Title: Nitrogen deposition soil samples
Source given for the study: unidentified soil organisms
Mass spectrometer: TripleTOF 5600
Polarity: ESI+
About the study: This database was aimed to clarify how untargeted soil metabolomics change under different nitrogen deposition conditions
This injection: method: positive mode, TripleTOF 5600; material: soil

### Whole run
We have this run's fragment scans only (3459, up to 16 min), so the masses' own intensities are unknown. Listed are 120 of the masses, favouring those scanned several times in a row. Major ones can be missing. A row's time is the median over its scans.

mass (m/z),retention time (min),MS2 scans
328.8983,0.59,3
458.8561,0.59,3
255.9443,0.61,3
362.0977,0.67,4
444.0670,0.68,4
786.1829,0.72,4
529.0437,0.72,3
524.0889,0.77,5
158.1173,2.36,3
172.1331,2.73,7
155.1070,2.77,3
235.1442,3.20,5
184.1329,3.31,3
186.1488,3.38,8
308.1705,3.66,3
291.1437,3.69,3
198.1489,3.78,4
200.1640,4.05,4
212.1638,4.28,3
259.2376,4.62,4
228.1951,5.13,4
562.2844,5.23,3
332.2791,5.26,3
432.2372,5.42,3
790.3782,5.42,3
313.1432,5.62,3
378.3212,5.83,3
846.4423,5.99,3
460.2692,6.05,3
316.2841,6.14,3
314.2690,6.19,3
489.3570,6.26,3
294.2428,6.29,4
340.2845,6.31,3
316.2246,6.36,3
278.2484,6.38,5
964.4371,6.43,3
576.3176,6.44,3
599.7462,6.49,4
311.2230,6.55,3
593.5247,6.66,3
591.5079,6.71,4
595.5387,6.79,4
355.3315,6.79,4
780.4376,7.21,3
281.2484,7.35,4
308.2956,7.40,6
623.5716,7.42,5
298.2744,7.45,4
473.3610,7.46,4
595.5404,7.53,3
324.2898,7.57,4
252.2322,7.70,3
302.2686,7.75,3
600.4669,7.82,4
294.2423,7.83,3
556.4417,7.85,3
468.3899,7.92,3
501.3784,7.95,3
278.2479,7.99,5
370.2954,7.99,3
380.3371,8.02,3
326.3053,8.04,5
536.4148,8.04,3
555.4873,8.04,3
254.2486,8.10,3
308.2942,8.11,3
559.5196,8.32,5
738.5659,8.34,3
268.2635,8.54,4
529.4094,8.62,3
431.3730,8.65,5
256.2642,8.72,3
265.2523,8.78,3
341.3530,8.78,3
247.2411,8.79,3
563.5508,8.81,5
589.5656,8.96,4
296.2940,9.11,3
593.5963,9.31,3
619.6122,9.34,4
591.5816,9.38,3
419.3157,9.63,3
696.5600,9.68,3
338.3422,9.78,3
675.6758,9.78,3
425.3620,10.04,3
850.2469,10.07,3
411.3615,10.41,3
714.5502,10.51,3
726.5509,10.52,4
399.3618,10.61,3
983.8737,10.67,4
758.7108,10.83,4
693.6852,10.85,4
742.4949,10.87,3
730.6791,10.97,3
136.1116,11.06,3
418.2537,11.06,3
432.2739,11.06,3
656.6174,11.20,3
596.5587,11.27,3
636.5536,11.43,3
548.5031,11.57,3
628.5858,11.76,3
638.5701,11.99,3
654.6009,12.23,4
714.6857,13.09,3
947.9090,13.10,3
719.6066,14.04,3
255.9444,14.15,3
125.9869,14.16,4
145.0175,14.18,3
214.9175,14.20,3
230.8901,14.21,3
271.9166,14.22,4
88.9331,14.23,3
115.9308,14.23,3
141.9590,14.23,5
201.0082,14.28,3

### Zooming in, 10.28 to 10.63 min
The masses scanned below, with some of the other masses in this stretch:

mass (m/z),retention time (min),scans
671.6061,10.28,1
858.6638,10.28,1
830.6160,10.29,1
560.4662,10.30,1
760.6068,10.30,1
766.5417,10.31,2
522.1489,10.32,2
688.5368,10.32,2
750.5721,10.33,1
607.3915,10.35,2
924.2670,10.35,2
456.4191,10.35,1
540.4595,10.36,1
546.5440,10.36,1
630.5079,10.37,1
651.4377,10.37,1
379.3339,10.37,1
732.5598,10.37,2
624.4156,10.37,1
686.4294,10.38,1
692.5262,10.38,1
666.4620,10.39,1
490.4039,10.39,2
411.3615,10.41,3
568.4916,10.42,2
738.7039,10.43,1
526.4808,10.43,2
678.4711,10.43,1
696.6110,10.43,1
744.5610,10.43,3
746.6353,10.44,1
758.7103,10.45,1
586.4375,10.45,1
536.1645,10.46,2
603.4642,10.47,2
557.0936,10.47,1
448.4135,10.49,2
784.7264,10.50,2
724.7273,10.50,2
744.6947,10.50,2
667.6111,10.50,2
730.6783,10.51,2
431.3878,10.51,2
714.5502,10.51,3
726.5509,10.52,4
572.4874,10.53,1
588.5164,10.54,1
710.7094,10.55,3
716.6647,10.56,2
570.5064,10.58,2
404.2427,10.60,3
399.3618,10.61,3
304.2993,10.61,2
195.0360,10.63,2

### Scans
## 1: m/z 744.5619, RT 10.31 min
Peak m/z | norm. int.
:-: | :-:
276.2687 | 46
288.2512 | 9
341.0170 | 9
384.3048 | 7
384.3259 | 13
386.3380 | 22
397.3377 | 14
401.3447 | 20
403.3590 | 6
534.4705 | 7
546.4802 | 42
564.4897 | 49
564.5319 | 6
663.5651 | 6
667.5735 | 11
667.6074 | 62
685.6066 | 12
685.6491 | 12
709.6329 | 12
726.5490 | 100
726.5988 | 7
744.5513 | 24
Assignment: Likely formula C41H77NO10 ([M+H]+, ion C41H78NO10+). (p = 0.87)

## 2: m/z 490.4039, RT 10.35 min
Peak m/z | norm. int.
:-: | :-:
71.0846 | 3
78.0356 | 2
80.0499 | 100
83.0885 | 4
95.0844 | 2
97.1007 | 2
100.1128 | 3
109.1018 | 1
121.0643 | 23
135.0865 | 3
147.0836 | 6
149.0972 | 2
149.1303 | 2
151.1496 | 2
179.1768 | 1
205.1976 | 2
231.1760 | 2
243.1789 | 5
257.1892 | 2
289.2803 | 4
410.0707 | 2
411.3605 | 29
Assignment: Tentative composition C34H52NO+. (p = 0.77)

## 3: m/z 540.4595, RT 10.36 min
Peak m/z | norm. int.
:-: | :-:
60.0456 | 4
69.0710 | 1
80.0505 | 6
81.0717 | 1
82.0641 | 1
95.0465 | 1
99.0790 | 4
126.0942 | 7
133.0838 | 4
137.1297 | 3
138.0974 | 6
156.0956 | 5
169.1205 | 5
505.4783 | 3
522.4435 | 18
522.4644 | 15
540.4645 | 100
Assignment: Tentative composition C32H62NO5+. This scan alone may not settle the call.

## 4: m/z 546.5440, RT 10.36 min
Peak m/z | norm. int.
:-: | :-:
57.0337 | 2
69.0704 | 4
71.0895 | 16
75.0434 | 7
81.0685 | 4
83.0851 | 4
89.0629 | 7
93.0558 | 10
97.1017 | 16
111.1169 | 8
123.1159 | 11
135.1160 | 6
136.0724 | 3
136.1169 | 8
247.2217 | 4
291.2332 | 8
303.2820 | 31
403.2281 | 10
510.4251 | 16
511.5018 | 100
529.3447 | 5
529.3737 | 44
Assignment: Fragments with one fitting formula: 111.1169 C8H15+, 97.1017 C7H13+, 75.0434 C3H7O2+.

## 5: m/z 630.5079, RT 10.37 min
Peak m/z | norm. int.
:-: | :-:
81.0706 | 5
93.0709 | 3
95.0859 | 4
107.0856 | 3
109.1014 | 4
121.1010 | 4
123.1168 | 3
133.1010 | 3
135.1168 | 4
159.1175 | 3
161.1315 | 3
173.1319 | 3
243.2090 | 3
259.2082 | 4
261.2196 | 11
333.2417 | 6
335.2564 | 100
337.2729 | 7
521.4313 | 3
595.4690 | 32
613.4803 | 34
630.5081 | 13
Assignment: [M+NH4]+ of DG 18:3_18:3, C39H64O5 (rule-based lipid annotation). Chain lengths come from the fragments; sn-positions and double-bond positions are open.

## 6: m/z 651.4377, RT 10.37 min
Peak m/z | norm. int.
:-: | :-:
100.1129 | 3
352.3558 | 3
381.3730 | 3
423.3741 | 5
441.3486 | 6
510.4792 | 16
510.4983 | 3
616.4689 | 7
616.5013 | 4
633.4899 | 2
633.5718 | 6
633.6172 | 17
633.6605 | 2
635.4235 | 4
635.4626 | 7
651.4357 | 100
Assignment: Elutes with scan 5, and the two masses fit one molecule, C39H64O5, as [M+NH4]+ there and [M+K]+ here. So this ion is probably C39H64KO5+.

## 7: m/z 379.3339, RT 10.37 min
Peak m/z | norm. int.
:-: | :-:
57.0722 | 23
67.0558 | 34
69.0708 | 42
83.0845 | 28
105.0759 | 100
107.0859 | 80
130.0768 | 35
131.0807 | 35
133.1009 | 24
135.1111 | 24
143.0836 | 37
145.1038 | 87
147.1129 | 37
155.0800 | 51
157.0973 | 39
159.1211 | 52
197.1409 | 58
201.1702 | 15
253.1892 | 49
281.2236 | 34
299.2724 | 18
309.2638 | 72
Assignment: Tentative composition C28H43+. This scan alone may not settle the call.

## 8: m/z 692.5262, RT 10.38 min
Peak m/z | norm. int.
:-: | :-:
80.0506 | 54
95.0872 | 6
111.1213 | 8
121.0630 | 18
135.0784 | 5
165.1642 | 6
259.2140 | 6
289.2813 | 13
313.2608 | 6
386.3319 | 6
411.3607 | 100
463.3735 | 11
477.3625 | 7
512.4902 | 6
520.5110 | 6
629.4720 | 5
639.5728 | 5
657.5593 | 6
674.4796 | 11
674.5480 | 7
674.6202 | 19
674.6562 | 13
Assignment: Fragments with one fitting formula: 165.1642 C12H21+, 80.0506 C5H6N+.

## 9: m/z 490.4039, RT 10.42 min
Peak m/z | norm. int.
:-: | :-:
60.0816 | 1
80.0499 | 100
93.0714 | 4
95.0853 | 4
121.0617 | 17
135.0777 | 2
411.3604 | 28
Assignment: Tentative composition C34H52NO+. (p = 0.77)

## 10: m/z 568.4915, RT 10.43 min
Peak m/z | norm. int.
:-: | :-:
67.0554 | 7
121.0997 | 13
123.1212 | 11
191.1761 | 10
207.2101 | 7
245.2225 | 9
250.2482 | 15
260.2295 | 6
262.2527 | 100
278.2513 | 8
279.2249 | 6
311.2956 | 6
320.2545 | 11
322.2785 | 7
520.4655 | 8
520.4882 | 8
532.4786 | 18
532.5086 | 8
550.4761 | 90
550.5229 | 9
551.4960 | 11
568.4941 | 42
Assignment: Tentative composition C34H66NO5+. This scan alone may not settle the call.

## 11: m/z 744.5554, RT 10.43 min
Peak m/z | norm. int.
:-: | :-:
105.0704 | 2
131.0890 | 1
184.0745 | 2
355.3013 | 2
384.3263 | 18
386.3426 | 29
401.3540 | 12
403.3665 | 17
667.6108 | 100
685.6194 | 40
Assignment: Tentative composition C41H78NO10+. This scan alone may not settle the call. Much of the strong signal is not assigned to this ion.

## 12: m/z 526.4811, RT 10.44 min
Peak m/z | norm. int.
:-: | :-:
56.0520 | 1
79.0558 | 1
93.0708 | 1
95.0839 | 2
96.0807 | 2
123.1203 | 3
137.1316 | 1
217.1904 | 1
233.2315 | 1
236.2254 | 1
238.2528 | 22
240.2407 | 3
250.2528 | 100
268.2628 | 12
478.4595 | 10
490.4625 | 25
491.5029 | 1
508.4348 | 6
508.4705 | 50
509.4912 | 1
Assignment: The ion is C32H64NO4+. (p = 1.00)

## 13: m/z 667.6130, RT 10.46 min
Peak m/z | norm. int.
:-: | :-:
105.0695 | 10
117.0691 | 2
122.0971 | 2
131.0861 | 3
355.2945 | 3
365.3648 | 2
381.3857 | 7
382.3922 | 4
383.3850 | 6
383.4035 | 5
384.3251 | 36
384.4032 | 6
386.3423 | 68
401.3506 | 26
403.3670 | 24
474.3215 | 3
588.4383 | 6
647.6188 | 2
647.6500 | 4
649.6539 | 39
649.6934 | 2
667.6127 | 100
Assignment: Tentative composition C44H79N2O2+. This scan alone may not settle the call. (p = 0.73).
Chance of each structure for C44H78N2O2 [M+H]+:
- CCCCCCCCC=CCCCCCCCC(=O)NCc1cccc(CNC(=O)CCCCCCCCCCCCCCCCC)c1 (in silico): 0.07
- CCCCCCCCC=CCCCCCCCC(=O)NCc1ccc(CNC(=O)CCCCCCCCCCCCCCCCC)cc1 (in silico): 0.04
- something else: 0.89

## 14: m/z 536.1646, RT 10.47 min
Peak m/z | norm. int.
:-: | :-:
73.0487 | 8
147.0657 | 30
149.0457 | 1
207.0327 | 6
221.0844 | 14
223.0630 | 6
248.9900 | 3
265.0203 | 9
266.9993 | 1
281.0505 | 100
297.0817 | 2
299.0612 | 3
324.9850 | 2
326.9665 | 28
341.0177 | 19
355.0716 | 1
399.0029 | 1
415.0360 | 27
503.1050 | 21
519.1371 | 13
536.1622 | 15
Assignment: Likely siloxane background ion. (p = 0.95)

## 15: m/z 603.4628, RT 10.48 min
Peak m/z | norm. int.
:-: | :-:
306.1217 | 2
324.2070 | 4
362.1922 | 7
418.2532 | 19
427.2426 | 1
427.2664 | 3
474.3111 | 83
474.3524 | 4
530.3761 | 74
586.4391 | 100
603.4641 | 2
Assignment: Tentative composition C36H64N2O3P+. This ion alone may not settle the call. (p = 0.75)

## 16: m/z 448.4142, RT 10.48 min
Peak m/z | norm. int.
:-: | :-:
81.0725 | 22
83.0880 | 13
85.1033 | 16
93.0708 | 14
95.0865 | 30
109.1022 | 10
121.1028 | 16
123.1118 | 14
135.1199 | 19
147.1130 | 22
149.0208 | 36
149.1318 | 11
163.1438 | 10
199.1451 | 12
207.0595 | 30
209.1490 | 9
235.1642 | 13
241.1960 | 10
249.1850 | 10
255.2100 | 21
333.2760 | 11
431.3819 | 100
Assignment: Tentative composition C29H54NO2+.

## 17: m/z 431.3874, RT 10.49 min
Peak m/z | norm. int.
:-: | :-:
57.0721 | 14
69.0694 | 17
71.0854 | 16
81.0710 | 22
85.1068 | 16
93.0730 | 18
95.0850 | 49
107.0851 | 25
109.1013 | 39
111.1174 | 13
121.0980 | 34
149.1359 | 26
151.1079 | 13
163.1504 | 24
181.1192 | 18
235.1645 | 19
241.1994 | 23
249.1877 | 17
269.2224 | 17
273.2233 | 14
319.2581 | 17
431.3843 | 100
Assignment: Fragments with one fitting formula: 111.1174 C8H15+, 109.1013 C8H13+, 81.0710 C6H9+, 71.0854 C5H11+, 69.0694 C5H9+.

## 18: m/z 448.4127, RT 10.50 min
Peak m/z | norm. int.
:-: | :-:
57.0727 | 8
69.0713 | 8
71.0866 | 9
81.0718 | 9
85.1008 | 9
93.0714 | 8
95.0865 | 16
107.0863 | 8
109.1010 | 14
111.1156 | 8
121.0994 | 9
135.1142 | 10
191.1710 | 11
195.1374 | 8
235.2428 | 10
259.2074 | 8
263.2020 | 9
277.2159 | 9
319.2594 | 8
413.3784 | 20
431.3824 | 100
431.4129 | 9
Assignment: Mass differences fit H2O + NH3 to 413.3784. Fragments with one fitting formula: 107.0863 C8H11+, 95.0865 C7H11+, 85.1008 C6H13+, 71.0866 C5H11+, 69.0713 C5H9+.

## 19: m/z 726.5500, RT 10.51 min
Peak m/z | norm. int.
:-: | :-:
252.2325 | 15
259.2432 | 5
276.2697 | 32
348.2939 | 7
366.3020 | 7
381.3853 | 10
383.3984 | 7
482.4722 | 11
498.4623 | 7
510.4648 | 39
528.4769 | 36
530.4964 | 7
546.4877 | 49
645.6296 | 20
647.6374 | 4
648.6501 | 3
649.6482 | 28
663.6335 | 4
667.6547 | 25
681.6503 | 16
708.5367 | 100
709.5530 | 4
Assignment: The ion is C41H76NO9+.

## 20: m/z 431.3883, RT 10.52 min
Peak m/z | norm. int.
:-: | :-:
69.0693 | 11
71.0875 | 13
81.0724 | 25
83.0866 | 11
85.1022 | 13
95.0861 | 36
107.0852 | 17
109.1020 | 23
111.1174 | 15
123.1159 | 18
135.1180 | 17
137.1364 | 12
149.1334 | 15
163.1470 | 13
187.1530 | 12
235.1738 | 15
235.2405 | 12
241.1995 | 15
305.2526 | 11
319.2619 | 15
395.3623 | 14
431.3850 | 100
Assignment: Fragments with one fitting formula: 149.1334 C11H17+, 135.1180 C10H15+, 111.1174 C8H15+, 109.1020 C8H13+, 95.0861 C7H11+.

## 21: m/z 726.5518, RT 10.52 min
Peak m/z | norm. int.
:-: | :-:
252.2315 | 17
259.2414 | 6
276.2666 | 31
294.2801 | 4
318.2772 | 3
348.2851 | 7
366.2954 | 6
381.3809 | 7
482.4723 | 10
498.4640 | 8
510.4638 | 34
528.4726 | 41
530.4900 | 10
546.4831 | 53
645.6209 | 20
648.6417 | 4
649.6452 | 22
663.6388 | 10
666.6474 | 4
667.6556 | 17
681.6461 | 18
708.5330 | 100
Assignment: The ion is C41H76NO9+.

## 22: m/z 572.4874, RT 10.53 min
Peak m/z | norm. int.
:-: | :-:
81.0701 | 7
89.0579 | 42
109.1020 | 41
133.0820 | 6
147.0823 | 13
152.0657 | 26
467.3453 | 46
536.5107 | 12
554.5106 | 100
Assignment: Tentative composition C33H66NO6+.

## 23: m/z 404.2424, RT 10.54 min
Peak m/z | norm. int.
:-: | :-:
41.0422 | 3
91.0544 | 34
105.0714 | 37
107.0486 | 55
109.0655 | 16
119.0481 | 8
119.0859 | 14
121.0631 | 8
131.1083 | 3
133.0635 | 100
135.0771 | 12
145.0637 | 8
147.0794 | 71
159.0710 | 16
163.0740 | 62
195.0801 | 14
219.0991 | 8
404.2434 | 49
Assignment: Fragments with one fitting formula: 119.0859 C9H11+, 105.0714 C8H9+, 91.0544 C7H7+. Commonly read as 91.0544 (benzyl or tropylium), though other structures fit.

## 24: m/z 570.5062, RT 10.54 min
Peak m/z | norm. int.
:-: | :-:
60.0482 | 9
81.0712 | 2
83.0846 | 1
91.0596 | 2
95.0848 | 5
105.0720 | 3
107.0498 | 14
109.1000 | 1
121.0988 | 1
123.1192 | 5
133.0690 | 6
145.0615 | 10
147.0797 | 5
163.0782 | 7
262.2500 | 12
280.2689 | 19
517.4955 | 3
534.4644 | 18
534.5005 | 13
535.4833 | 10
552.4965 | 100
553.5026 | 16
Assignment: Tentative composition C34H68NO5+. (p = 0.65)

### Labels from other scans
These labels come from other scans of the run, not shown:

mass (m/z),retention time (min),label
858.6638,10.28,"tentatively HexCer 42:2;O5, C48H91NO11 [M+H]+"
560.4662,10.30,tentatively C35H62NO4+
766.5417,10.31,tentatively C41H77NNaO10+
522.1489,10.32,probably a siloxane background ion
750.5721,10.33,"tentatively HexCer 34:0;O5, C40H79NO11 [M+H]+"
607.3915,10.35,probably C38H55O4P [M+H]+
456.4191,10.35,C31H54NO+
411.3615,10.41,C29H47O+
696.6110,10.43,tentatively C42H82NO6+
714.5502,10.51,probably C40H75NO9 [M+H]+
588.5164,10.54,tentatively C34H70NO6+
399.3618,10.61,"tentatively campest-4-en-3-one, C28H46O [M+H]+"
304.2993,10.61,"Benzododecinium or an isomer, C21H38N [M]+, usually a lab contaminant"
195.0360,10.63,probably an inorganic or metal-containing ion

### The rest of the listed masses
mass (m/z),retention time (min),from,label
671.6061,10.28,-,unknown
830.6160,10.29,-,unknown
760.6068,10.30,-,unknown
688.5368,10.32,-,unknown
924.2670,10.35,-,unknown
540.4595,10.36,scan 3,tentatively C32H62NO5+
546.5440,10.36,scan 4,unknown
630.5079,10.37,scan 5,"DG 18:3_18:3, C39H64O5 [M+NH4]+"
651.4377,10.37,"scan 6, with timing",probably [M+K]+ of the molecule that gives 630.5079 (DG 18:3_18:3)
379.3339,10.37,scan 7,tentatively C28H43+
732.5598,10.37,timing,probably [M+H-H2O]+ of the molecule that gives 750.5721 (tentatively HexCer 34:0;O5)
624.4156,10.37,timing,probably [M+NH4]+ of the molecule that gives 607.3915 (C38H55O4P)
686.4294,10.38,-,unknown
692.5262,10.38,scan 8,unknown
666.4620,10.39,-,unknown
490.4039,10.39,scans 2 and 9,tentatively C34H52NO+
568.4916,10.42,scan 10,tentatively C34H66NO5+
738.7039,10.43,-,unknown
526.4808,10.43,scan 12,C32H64NO4+
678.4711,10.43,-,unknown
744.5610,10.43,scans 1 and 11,probably C41H77NO10 [M+H]+
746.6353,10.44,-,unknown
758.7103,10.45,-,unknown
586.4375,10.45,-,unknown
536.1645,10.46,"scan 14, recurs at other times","probably a siloxane background ion (perhaps background, or a peak's tail)"
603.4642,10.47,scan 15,tentatively C36H64N2O3P+
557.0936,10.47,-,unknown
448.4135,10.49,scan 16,tentatively C29H54NO2+
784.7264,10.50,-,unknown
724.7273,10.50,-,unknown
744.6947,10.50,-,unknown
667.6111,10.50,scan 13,tentatively C44H79N2O2+
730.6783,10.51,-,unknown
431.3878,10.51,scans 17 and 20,unknown
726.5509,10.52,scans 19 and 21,probably C41H76NO9+
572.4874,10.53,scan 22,tentatively C33H66NO6+
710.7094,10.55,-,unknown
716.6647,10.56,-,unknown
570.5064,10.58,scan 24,tentatively C34H68NO5+
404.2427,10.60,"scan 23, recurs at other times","unknown (perhaps background, or a peak's tail)"

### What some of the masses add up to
- At 10.33 min, 2 masses probably come from one molecule, tentatively HexCer 34:0;O5 (C40H79NO11): 750.5721 [M+H]+ and 732.5598 [M+H-H2O]+.
- At 10.35 min, 2 masses probably come from one molecule, C38H55O4P: 607.3915 [M+H]+ and 624.4156 [M+NH4]+.
- At 10.37 min, 2 masses probably come from one molecule, DG 18:3_18:3 (C39H64O5): 630.5079 [M+NH4]+ and 651.4377 [M+K]+.